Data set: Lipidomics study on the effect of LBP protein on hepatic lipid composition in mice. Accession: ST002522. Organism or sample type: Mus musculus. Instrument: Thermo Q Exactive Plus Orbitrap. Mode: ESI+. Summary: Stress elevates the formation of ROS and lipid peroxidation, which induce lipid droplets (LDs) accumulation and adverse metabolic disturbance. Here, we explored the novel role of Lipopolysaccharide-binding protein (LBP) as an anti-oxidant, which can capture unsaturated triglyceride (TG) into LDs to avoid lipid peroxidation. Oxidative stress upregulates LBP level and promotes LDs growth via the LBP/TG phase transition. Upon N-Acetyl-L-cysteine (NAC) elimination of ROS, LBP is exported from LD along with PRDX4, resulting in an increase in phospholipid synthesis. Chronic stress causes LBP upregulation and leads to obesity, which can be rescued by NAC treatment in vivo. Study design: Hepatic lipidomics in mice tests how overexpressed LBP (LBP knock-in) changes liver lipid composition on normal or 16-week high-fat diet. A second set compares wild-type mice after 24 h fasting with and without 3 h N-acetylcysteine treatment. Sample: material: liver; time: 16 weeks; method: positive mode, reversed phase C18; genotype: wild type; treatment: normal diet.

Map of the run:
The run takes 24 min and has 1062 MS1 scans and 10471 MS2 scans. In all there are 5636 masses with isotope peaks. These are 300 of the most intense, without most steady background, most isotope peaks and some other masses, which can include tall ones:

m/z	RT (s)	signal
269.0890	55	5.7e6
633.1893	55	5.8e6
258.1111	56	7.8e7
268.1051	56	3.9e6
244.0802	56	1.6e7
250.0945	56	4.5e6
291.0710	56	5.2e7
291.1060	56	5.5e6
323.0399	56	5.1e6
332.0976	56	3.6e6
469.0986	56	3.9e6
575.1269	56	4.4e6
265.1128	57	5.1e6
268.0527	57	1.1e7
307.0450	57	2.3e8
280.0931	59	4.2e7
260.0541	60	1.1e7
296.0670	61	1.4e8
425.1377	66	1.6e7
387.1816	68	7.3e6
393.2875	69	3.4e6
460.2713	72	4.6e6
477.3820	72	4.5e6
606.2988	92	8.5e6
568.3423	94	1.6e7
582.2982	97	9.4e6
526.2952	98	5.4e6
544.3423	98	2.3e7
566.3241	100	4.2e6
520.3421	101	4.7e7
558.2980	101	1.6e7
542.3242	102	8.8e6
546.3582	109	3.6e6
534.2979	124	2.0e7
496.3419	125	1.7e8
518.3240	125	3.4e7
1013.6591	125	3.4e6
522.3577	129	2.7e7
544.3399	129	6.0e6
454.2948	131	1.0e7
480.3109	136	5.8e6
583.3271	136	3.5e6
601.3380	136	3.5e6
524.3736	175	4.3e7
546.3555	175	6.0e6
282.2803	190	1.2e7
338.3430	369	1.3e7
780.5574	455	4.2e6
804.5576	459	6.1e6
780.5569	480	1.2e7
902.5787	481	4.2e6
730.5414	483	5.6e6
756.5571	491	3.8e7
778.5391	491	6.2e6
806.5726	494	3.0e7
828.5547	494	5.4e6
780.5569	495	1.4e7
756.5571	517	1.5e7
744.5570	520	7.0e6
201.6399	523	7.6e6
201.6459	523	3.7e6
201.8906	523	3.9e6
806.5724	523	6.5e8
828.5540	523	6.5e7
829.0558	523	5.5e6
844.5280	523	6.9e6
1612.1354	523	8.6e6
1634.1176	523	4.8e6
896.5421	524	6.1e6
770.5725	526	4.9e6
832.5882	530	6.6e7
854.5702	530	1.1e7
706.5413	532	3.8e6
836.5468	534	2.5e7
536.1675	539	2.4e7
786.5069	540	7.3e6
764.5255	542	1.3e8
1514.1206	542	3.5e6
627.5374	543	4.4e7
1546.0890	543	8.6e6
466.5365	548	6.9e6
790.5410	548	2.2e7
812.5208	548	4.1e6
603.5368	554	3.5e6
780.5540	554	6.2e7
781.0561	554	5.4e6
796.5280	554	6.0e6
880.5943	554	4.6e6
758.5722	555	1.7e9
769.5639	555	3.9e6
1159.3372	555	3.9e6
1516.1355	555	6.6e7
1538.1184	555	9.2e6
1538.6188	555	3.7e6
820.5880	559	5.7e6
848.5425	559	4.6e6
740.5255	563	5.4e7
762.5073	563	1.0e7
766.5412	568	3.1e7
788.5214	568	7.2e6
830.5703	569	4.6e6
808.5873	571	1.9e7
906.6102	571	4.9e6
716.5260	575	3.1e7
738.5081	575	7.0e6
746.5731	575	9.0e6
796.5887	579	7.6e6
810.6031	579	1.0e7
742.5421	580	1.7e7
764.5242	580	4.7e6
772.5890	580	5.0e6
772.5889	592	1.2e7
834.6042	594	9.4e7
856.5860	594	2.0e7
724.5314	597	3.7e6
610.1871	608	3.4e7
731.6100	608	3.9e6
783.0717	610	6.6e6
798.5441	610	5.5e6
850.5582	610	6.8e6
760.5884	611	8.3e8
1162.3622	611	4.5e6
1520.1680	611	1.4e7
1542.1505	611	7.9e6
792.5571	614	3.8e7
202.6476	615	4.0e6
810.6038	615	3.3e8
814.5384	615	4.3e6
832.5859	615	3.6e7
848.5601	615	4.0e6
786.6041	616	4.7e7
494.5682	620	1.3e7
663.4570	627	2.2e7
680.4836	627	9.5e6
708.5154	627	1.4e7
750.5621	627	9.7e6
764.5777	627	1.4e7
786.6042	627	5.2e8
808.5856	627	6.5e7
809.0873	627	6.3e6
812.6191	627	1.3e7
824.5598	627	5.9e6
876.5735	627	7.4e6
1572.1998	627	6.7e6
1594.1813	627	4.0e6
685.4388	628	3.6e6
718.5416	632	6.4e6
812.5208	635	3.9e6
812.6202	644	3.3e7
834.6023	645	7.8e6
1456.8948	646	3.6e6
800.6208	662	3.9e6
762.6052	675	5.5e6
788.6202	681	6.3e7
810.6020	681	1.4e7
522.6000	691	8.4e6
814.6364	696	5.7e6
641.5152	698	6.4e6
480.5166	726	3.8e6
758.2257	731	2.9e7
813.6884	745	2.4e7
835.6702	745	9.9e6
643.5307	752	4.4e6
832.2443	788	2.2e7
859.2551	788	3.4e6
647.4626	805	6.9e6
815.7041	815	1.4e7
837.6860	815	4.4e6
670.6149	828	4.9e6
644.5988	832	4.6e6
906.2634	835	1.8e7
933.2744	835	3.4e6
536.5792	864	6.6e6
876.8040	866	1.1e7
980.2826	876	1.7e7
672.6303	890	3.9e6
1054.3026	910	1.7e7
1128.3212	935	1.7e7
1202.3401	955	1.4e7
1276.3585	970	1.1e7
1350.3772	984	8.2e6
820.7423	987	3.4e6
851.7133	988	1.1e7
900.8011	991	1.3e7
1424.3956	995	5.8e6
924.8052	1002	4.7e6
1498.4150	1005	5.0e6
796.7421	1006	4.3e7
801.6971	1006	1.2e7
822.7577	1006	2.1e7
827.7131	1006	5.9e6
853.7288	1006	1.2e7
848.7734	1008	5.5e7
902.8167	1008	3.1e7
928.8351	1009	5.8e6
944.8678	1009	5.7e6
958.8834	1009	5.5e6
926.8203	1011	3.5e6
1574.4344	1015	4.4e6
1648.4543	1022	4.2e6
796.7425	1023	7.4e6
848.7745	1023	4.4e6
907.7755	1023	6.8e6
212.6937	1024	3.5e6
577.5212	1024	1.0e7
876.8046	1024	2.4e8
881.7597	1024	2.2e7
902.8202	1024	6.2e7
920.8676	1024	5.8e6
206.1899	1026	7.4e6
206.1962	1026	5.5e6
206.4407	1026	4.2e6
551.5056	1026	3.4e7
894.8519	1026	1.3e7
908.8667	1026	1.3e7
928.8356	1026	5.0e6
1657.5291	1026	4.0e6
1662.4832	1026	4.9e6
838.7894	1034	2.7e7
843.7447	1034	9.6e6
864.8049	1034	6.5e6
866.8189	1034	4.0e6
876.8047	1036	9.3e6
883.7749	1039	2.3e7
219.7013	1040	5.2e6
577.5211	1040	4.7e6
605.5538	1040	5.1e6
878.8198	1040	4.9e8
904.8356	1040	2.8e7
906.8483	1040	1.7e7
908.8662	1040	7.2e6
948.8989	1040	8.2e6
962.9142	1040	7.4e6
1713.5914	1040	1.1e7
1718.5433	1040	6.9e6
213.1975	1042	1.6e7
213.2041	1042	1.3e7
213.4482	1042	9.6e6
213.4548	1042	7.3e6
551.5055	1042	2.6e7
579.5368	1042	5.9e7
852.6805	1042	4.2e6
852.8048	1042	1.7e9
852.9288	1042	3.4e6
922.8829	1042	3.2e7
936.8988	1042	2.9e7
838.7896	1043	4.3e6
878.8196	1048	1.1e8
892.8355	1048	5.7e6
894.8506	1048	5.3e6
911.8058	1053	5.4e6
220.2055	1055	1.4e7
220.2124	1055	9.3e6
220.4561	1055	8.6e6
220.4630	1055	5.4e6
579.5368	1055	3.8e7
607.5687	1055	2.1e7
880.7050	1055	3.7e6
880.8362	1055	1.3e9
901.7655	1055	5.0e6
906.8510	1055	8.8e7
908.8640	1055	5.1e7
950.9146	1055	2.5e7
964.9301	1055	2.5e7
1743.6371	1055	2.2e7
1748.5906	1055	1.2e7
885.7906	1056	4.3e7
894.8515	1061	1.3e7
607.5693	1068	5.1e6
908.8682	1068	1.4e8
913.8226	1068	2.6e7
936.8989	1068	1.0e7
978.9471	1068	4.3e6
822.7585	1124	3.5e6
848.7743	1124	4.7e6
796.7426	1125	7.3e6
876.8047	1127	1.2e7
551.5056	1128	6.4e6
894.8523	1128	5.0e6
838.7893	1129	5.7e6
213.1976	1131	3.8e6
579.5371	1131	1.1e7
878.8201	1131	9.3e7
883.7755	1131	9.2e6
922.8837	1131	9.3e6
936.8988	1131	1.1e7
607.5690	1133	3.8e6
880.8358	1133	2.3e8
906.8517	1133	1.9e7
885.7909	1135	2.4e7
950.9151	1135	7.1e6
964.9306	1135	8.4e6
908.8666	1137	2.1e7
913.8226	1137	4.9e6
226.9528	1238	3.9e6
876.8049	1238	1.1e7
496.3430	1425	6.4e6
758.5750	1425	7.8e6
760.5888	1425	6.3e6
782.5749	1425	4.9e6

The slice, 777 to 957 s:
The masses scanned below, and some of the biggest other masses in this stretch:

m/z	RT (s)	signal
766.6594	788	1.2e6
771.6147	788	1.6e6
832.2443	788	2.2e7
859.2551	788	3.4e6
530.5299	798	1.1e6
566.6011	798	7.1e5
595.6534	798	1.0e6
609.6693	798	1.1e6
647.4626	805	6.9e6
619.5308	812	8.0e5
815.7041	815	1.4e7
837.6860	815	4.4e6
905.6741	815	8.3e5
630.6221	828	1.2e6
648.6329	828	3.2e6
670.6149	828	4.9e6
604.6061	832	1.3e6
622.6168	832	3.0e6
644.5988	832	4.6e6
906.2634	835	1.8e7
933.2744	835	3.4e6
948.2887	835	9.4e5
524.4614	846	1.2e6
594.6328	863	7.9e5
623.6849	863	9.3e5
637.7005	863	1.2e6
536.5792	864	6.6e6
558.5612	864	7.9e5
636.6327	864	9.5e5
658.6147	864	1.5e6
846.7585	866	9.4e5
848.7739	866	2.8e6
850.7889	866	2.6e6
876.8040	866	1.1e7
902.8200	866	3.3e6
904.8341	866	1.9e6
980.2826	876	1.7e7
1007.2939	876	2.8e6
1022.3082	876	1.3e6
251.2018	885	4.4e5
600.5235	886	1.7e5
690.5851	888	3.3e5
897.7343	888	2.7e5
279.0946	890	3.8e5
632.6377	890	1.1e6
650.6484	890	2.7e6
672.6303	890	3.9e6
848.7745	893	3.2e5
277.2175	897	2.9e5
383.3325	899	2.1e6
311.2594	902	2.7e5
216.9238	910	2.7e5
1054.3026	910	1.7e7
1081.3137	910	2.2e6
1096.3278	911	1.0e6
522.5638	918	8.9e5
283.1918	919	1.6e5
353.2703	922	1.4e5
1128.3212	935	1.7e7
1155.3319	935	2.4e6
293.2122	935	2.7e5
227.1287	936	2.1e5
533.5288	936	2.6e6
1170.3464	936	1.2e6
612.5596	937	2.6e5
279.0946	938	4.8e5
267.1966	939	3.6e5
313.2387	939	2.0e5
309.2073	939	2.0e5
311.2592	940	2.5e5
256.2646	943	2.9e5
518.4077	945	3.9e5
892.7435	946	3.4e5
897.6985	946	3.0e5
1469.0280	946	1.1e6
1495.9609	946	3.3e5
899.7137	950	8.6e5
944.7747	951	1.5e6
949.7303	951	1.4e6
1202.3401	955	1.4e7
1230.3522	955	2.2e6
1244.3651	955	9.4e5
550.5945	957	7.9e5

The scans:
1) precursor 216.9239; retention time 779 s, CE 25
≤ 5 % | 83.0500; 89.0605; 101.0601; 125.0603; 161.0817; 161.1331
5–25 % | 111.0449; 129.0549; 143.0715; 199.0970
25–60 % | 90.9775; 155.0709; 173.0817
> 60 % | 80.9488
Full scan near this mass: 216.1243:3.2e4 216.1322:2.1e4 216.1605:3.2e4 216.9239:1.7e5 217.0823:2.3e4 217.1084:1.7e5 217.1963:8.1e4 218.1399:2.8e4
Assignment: Probably not a sample metabolite as such: salt cluster ion, C2H2O4ClNa4+. Confidence 0.97. The spectrum may be mixed.

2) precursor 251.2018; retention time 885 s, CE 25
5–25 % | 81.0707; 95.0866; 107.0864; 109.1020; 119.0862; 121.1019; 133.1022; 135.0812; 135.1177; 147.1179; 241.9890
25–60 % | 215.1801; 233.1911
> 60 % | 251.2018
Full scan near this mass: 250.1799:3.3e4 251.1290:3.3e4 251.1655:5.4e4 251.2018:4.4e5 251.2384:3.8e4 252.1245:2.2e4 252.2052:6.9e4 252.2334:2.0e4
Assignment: Ion formula C16H27O2+; adduct and structure open. Confidence 1.00.
Peaks:
251.2018: C16H27O2+ (precursor)
233.1911: C16H25O+ (H2O lost)
147.1179: C11H15+ (C5H12O2 lost)
135.1177: C10H15+ (C6H12O2 lost)
135.0812: C9H11O+ (C7H16O lost)
133.1022: C10H13+ (C6H14O2 lost)
121.1019: C9H13+ (C7H14O2 lost)
119.0862: C9H11+ (C7H16O2 lost)
109.1020: C8H13+ (C8H14O2 lost)
107.0864: C8H11+ (C8H16O2 lost)
95.0866: C7H11+ (C9H16O2 lost)
81.0707: C6H9+ (C10H18O2 lost)

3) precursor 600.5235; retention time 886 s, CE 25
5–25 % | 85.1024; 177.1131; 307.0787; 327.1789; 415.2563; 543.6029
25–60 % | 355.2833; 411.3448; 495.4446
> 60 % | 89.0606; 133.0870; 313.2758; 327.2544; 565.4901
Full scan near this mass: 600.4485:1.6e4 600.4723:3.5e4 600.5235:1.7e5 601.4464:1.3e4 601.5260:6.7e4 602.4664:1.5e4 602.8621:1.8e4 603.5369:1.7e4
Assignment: Tentative composition C35H70NO6+.

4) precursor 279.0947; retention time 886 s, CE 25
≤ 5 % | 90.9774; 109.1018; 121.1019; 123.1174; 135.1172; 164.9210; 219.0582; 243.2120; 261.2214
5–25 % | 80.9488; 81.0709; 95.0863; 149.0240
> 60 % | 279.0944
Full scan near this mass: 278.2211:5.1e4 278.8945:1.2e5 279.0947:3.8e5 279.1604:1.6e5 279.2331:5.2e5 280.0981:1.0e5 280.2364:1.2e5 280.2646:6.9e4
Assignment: Tentative composition C18H16OP+. A better scan would help confirm this. The spectrum may be mixed.

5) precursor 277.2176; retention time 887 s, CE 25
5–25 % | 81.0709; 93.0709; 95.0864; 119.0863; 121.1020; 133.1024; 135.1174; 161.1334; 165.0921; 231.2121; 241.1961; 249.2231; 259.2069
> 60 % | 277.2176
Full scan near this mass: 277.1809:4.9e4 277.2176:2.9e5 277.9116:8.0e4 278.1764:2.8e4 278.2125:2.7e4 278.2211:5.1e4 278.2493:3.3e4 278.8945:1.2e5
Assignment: Ion formula C18H29O2+; adduct and structure open. Possibly formed in the source. Confidence 1.00.
Peaks:
277.2176: C18H29O2+ (precursor)
259.2069: C18H27O+ (H2O lost)
249.2231: C17H29O+ (CO lost)
231.2121: C17H27+ (CH2O2 lost)
165.0921: C10H13O2+ (C8H16 lost)
161.1334: C12H17+ (C6H12O2 lost)
135.1174: C10H15+ (C8H14O2 lost)
133.1024: C10H13+ (C8H16O2 lost)
121.1020: C9H13+ (C9H16O2 lost)
119.0863: C9H11+ (C9H18O2 lost)
95.0864: C7H11+ (C11H18O2 lost)
93.0709: C7H9+ (C11H20O2 lost)
81.0709: C6H9+ (C12H20O2 lost)

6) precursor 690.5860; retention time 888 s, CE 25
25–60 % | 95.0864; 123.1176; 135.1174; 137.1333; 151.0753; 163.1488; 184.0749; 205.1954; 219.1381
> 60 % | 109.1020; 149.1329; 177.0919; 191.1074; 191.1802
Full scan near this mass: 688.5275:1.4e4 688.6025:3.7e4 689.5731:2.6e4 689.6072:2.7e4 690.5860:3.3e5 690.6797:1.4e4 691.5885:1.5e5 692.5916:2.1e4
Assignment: Fragments with one fitting formula: 137.1333 C10H17+, 135.1174 C10H15+, 123.1176 C9H15+, 109.1020 C8H13+, 95.0864 C7H11+. No confident formula. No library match.

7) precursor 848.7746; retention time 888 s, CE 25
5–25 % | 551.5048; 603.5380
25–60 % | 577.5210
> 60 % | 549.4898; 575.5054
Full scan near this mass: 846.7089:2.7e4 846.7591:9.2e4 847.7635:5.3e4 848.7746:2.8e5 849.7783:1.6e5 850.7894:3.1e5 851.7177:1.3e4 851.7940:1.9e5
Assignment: Lipid: TG 50:2 (C53H98O6, [M+NH4]+). Only the total of carbons and double bonds is known.
Peaks:
603.5380: C39H71O4+

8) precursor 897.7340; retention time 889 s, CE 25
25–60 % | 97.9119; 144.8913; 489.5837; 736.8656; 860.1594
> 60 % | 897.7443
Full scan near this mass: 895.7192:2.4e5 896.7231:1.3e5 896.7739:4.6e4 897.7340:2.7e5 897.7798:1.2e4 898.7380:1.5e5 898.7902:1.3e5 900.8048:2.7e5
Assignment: Ion formula C55H102KO6+; adduct and structure open. Another ion of the same compound would help confirm this. Much of the strong signal is not assigned to this ion.

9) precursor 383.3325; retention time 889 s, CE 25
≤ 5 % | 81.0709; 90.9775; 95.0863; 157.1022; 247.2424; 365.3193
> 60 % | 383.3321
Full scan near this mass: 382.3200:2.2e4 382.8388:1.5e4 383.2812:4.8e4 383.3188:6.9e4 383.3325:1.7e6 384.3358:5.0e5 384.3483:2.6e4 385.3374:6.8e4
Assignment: Likely formula C27H42O ([M+H]+, ion C27H43O+). Confidence 0.80.
Ranked candidates:
3,5-cholestadien-7-one, CC(C)CCCC(C)C1CCC2C3C(=O)C=C4C=CCCC4(C)C3CCC12C as [M+H]+ (0.51)
CC(C)CCCC(C)C1CCC2C3=CC=C4CC(=O)CCC4(C)C3CCC21C as [M+H]+ (0.13)
7-Oxocholesterol, CC(C)CCCC(C)C1CCC2C3C(=O)C=C4CC(O)CCC4(C)C3CCC12C as [M+H-H2O]+ (0.04)
CC(C)CCCC(C)C1CCC2C3C(C=O)=C4C=CCCC4(C)C3CCC12C as [M+H]+ (0.04)
not listed (0.28)
Peaks:
383.3321: C27H43O+ (precursor)
157.1022: C12H13+
95.0863: C7H11+
81.0709: C6H9+

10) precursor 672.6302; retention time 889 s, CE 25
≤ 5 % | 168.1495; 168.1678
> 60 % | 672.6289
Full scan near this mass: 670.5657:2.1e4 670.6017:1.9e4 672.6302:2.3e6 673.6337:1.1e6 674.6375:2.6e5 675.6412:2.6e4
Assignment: Ion formula C42H83NNaO3+; adduct and structure open. Another ion of the same compound would help confirm this.

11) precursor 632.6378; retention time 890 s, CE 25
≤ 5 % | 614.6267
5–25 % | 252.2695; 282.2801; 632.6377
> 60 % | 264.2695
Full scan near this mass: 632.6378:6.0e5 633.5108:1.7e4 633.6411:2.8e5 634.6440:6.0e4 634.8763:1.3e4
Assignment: [M+H-H2O]+ of Cer 18:1;O2/24:0, C42H83NO3 (rule-based lipid annotation). Double-bond positions are not determined.

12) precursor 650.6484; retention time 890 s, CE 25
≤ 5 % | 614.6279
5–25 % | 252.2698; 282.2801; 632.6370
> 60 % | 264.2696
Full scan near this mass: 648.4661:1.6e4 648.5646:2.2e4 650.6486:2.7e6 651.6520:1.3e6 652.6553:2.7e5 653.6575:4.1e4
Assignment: Elutes with scan 11, and together they fit one molecule, C42H83NO3, as [M+H-H2O]+ there and [M+H]+ here. Fragments are those of a ceramide. Mass fits Cer 18:1;O2/24:0, C42H83NO3, as [M+H]+. Double-bond positions are not determined.
Peaks:
252.2698: C17H34N+

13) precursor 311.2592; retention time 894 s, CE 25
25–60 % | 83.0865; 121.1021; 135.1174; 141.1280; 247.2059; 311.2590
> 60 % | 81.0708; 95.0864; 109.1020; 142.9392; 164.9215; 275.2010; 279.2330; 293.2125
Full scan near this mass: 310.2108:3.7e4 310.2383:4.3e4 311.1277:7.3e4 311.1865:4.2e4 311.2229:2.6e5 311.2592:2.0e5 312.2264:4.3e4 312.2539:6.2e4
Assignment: Tentative composition C19H35O3+. This spectrum alone may not be enough to confirm it. The spectrum may be mixed.

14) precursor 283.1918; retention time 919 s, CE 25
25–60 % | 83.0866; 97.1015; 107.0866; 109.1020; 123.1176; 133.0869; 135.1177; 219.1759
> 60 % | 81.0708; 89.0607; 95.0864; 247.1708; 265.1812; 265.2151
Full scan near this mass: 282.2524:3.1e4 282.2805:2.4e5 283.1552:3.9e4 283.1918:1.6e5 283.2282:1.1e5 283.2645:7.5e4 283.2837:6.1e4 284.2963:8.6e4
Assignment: Likely formula C16H26O4 ([M+H]+, ion C16H27O4+). Confidence 0.92.
Peaks:
265.1812: C16H25O3+ (H2O lost)
247.1708: C16H23O2+ (2 H2O lost)
219.1759: C15H23O+ (CH2O2 + H2O lost)
135.1177: C10H15+ (C6H12O4 lost)
123.1176: C9H15+ (C7H12O4 lost)
109.1020: C8H13+ (C8H14O4 lost)
107.0866: C8H11+ (C8H16O4 lost)
97.1015: C7H13+ (C9H14O4 lost)
95.0864: C7H11+ (C9H16O4 lost)
83.0866: C6H11+
81.0708: C6H9+

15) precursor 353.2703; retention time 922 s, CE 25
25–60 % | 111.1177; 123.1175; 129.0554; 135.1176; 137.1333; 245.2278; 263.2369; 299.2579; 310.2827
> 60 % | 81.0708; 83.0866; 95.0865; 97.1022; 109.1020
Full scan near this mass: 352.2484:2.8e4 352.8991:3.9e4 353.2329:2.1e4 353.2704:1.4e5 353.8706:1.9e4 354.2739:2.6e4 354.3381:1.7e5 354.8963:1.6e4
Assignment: Ion formula C21H37O4+; adduct and structure open. Confidence 0.93.
Peaks:
245.2278: C18H29+ (C3H8O4 lost)
137.1333: C10H17+
135.1176: C10H15+
129.0554: C6H9O3+
123.1175: C9H15+
111.1177: C8H15+
109.1020: C8H13+
97.1022: C7H13+
95.0865: C7H11+
83.0866: C6H11+
81.0708: C6H9+

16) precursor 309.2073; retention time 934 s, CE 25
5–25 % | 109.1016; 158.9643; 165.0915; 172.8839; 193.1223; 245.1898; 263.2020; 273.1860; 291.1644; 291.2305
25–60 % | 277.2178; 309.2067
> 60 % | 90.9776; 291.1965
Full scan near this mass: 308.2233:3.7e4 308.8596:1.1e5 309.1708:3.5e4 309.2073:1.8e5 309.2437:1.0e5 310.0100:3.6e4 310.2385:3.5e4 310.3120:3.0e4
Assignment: Tentative composition C18H29O4+. This spectrum alone may not be enough to confirm it. The spectrum may be mixed.

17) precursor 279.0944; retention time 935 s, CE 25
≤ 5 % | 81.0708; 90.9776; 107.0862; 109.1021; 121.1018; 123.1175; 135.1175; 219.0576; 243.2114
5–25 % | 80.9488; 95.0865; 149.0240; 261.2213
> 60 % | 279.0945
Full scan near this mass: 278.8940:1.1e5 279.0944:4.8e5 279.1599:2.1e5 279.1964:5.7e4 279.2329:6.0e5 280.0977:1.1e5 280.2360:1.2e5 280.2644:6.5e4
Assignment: Tentative composition C18H16OP+. A better scan would help confirm this. The spectrum may be mixed.

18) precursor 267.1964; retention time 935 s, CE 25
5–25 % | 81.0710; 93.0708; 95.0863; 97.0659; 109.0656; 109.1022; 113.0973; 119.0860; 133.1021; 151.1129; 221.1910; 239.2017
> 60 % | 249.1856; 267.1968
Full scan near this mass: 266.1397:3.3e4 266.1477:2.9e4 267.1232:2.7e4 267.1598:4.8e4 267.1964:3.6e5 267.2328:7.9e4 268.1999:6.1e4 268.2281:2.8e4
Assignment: Ion formula C16H27O3+; adduct and structure open. Confidence 1.00.
Peaks:
267.1968: C16H27O3+ (precursor)
239.2017: C15H27O2+ (CO lost)
221.1910: C15H25O+ (CH2O2 lost)
151.1129: C10H15O+ (C6H12O2 lost)
133.1021: C10H13+ (C6H14O3 lost)
119.0860: C9H11+ (C7H16O3 lost)
113.0973: C7H13O+ (C9H14O2 lost)
109.1022: C8H13+ (C8H14O3 lost)
109.0656: C7H9O+ (C9H18O2 lost)
97.0659: C6H9O+ (C10H18O2 lost)
95.0863: C7H11+ (C9H16O3 lost)
93.0708: C7H9+ (C9H18O3 lost)
81.0710: C6H9+ (C10H18O3 lost)

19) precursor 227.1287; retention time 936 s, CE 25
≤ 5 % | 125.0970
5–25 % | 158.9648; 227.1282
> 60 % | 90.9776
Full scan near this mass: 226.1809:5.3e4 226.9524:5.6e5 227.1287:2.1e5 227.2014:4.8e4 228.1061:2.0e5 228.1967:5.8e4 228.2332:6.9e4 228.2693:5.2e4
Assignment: Tentative composition C12H19O4+. Much of the strong signal is not assigned to this ion. The spectrum may be mixed.

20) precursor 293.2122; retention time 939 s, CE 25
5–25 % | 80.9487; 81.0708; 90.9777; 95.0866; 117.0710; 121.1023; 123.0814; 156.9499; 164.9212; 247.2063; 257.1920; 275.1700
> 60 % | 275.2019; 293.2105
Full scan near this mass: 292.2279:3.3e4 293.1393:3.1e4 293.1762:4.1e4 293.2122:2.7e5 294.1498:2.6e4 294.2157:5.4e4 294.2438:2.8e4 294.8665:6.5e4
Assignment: Losses from the precursor: H2O to 275.2019, 2 H2O to 257.1920. Fragments with one fitting formula: 123.0814 C8H11O+, 121.1023 C9H13+, 117.0710 C9H9+, 95.0866 C7H11+, 81.0708 C6H9+. No confident formula. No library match.

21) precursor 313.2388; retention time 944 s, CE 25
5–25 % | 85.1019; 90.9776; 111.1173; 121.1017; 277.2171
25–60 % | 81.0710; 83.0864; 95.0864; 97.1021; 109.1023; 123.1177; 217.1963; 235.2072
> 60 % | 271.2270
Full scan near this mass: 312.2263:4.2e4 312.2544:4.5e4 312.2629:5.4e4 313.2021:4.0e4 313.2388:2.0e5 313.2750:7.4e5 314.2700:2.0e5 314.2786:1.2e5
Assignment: Ion formula C18H33O4+; adduct and structure open. Confidence 0.98. The spectrum may be mixed.
Peaks:
235.2072: C16H27O+ (C2H6O3 lost)
217.1963: C16H25+
123.1177: C9H15+ (C9H18O4 lost)
121.1017: C9H13+ (C9H20O4 lost)
111.1173: C8H15+
109.1023: C8H13+
97.1021: C7H13+
95.0864: C7H11+
85.1019: C6H13+
83.0864: C6H11+
81.0710: C6H9+

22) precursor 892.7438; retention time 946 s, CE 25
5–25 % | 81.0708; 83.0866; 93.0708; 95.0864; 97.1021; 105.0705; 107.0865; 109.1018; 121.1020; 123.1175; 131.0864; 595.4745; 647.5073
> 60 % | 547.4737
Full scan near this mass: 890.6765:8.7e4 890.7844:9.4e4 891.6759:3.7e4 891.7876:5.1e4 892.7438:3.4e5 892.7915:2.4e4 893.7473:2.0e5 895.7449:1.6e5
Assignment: [M+NH4]+ of TG 54:8, C57H94O6 (rule-based lipid annotation). Only the total of carbons and double bonds is known.
Peaks:
647.5073: C43H67O4+
131.0864: C10H11+
123.1175: C9H15+
121.1020: C9H13+
109.1018: C8H13+
107.0865: C8H11+
105.0705: C8H9+
97.1021: C7H13+
95.0864: C7H11+
93.0708: C7H9+
83.0866: C6H11+
81.0708: C6H9+

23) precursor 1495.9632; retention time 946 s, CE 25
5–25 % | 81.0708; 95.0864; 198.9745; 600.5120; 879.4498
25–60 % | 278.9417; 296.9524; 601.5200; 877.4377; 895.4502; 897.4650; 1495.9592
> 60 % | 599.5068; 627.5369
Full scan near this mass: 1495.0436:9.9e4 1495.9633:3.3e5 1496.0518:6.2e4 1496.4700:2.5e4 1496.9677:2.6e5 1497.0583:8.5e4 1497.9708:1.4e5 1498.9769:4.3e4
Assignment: Fragments with one fitting formula: 95.0864 C7H11+, 81.0708 C6H9+. No confident formula. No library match.

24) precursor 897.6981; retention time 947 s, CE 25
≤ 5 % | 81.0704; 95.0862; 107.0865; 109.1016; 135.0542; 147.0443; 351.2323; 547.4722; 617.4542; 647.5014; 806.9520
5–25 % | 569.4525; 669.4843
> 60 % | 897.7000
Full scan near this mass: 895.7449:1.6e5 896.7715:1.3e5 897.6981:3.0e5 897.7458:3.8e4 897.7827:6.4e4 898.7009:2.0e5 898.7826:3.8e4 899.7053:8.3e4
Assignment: Appears at about the same time as scan 22, and the two masses fit one molecule, C57H94O6, as [M+NH4]+ there and [M+Na]+ here. The ion is then C57H94NaO6+.

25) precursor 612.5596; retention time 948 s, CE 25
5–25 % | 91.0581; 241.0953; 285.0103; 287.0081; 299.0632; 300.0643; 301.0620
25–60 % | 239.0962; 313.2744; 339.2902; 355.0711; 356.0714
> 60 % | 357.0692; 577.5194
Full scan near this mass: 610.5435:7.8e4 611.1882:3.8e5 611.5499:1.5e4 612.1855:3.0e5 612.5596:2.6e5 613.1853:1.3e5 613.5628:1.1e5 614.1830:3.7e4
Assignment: No confident formula. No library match. The spectrum may be mixed.

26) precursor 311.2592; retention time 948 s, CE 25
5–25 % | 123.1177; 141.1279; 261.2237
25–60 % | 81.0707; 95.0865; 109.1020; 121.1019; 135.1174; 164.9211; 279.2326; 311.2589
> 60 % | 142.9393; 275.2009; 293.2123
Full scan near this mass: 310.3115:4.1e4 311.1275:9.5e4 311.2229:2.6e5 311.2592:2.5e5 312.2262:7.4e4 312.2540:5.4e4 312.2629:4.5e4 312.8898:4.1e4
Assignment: Tentative composition C19H35O3+. This spectrum alone may not be enough to confirm it. Confidence 0.75. The spectrum may be mixed.
Peaks:
311.2589: C19H35O3+ (precursor)
261.2237: C18H29O+
141.1279: C9H17O+ (C10H18O2 lost)
135.1174: C10H15+ (C9H20O3 lost)
123.1177: C9H15+ (C10H20O3 lost)
121.1019: C9H13+ (C10H22O3 lost)
109.1020: C8H13+
95.0865: C7H11+
81.0707: C6H9+

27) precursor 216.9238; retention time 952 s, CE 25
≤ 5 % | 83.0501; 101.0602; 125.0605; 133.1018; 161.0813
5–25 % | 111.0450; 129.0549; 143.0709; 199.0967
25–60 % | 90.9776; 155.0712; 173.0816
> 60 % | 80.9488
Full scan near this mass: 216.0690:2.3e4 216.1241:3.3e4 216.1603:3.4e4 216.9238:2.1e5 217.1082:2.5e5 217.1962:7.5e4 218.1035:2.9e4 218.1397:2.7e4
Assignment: Probably not a sample metabolite as such: salt cluster ion, C2H2O4ClNa4+. Confidence 0.97. The spectrum may be mixed.

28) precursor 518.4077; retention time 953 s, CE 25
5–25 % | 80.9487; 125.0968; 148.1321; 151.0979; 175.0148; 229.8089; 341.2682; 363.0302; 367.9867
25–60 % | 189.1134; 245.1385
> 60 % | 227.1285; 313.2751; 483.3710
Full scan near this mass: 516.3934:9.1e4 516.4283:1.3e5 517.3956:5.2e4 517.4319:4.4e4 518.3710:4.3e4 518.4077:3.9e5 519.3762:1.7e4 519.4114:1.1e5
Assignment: Tentative composition C28H56NO7+. This spectrum alone may not be enough to confirm it.

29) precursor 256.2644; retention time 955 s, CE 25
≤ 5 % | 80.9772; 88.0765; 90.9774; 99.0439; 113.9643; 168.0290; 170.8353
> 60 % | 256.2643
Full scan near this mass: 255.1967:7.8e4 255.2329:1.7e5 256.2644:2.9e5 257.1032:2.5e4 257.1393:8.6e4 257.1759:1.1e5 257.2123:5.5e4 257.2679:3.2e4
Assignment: Tentative composition C16H34NO+. Another ion of the same compound would help confirm this.

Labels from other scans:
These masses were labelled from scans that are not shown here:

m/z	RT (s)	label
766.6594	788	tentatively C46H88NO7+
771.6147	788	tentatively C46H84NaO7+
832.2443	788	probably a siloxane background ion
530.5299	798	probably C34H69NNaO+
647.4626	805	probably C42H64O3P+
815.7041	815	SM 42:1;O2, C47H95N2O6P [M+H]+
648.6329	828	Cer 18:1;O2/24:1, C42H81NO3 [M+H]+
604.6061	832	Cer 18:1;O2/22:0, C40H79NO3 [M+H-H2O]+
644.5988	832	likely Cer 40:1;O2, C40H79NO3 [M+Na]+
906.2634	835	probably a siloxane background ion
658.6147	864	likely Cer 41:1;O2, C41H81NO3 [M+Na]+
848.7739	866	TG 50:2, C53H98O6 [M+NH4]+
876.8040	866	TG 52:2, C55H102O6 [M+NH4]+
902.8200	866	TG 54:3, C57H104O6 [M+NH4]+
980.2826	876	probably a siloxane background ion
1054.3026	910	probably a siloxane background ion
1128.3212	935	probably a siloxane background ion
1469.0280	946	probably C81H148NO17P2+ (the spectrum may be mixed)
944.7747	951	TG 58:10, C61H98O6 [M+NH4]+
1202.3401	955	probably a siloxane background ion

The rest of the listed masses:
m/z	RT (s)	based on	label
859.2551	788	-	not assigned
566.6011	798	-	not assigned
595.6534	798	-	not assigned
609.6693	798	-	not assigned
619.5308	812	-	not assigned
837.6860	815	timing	probably [M+Na]+ of the molecule that gives 815.7041 (SM 42:1;O2)
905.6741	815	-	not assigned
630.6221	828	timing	probably [M+H-H2O]+ of the molecule that gives 648.6329 (Cer 18:1;O2/24:1)
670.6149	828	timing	probably [M+Na]+ of the molecule that gives 648.6329 (Cer 18:1;O2/24:1)
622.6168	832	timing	probably [M+H]+ of the molecule that gives 644.5988 (likely Cer 40:1;O2)
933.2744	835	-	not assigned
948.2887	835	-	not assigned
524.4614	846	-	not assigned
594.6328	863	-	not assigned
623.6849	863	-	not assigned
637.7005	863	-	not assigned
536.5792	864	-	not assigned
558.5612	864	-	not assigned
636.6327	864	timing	probably [M+H]+ of the molecule that gives 658.6147 (likely Cer 41:1;O2)
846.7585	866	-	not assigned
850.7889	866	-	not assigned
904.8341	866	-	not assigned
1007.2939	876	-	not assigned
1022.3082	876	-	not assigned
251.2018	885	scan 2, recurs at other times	C16H27O2+ (perhaps background, or a peak's tail)
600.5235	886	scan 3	tentatively C35H70NO6+
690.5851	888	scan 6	not assigned
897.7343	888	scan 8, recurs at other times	probably C55H102KO6+ (the spectrum may be mixed) (perhaps background, or a peak's tail)
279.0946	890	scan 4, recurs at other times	tentatively C18H16OP+ (the spectrum may be mixed) (perhaps background, or a peak's tail)
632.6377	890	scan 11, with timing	probably [M+H-H2O]+ of the molecule that gives 650.6484 (Cer 18:1;O2/24:0)
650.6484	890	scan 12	Cer 18:1;O2/24:0, C42H83NO3 [M+H]+
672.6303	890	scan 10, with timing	probably [M+Na]+ of the molecule that gives 650.6484 (Cer 18:1;O2/24:0)
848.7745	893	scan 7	TG 50:2, C53H98O6 [M+NH4]+
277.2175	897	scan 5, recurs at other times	C18H29O2+ (perhaps background, or a peak's tail)
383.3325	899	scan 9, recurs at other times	probably C27H42O [M+H]+ (perhaps background, or a peak's tail)
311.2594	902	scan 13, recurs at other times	tentatively C19H35O3+ (the spectrum may be mixed) (perhaps background, or a peak's tail)
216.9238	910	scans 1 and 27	probably a salt cluster ion
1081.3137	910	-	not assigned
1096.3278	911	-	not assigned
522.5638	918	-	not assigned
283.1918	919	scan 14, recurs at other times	probably C16H26O4 [M+H]+ (perhaps background, or a peak's tail)
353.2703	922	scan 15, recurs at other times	C21H37O4+ (perhaps background, or a peak's tail)
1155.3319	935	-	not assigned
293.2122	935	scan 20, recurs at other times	not assigned (perhaps background, or a peak's tail)
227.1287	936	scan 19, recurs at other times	tentatively C12H19O4+ (the spectrum may be mixed) (perhaps background, or a peak's tail)
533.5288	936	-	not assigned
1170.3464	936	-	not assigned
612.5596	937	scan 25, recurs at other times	not assigned (perhaps background, or a peak's tail)
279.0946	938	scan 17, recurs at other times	tentatively C18H16OP+ (the spectrum may be mixed) (perhaps background, or a peak's tail)
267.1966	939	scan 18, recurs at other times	C16H27O3+ (perhaps background, or a peak's tail)
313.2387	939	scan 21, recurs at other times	C18H33O4+ (the spectrum may be mixed) (perhaps background, or a peak's tail)
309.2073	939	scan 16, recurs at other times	tentatively C18H29O4+ (the spectrum may be mixed) (perhaps background, or a peak's tail)
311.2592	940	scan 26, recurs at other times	tentatively C19H35O3+ (the spectrum may be mixed) (perhaps background, or a peak's tail)
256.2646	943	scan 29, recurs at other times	tentatively C16H34NO+ (perhaps background, or a peak's tail)
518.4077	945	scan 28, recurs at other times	tentatively C28H56NO7+ (perhaps background, or a peak's tail)
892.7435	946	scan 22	TG 54:8, C57H94O6 [M+NH4]+
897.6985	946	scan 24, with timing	probably [M+Na]+ of the molecule that gives 892.7435 (TG 54:8)
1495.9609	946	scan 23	not assigned
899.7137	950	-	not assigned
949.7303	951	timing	probably [M+Na]+ of the molecule that gives 944.7747 (TG 58:10)
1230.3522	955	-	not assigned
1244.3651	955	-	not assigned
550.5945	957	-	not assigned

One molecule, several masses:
- At 815 s, 2 masses probably come from one molecule, SM 42:1;O2 (C47H95N2O6P): 815.7041 [M+H]+ and 837.6860 [M+Na]+.
- At 828 s, 3 masses probably come from one molecule, Cer 18:1;O2/24:1 (C42H81NO3): 648.6329 [M+H]+, 670.6149 [M+Na]+ and 630.6221 [M+H-H2O]+.
- At 832 s, 2 masses probably come from one molecule, likely Cer 40:1;O2 (C40H79NO3): 644.5988 [M+Na]+ and 622.6168 [M+H]+.
- At 864 s, 2 masses probably come from one molecule, likely Cer 41:1;O2 (C41H81NO3): 658.6147 [M+Na]+ and 636.6327 [M+H]+.
- At 890 s, 3 masses probably come from one molecule, Cer 18:1;O2/24:0 (C42H83NO3): 650.6484 [M+H]+, 672.6303 [M+Na]+ and 632.6377 [M+H-H2O]+.
- At 946 s, 2 masses probably come from one molecule, TG 54:8 (C57H94O6): 892.7435 [M+NH4]+ and 897.6985 [M+Na]+.
- At 951 s, 2 masses probably come from one molecule, TG 58:10 (C61H98O6): 944.7747 [M+NH4]+ and 949.7303 [M+Na]+.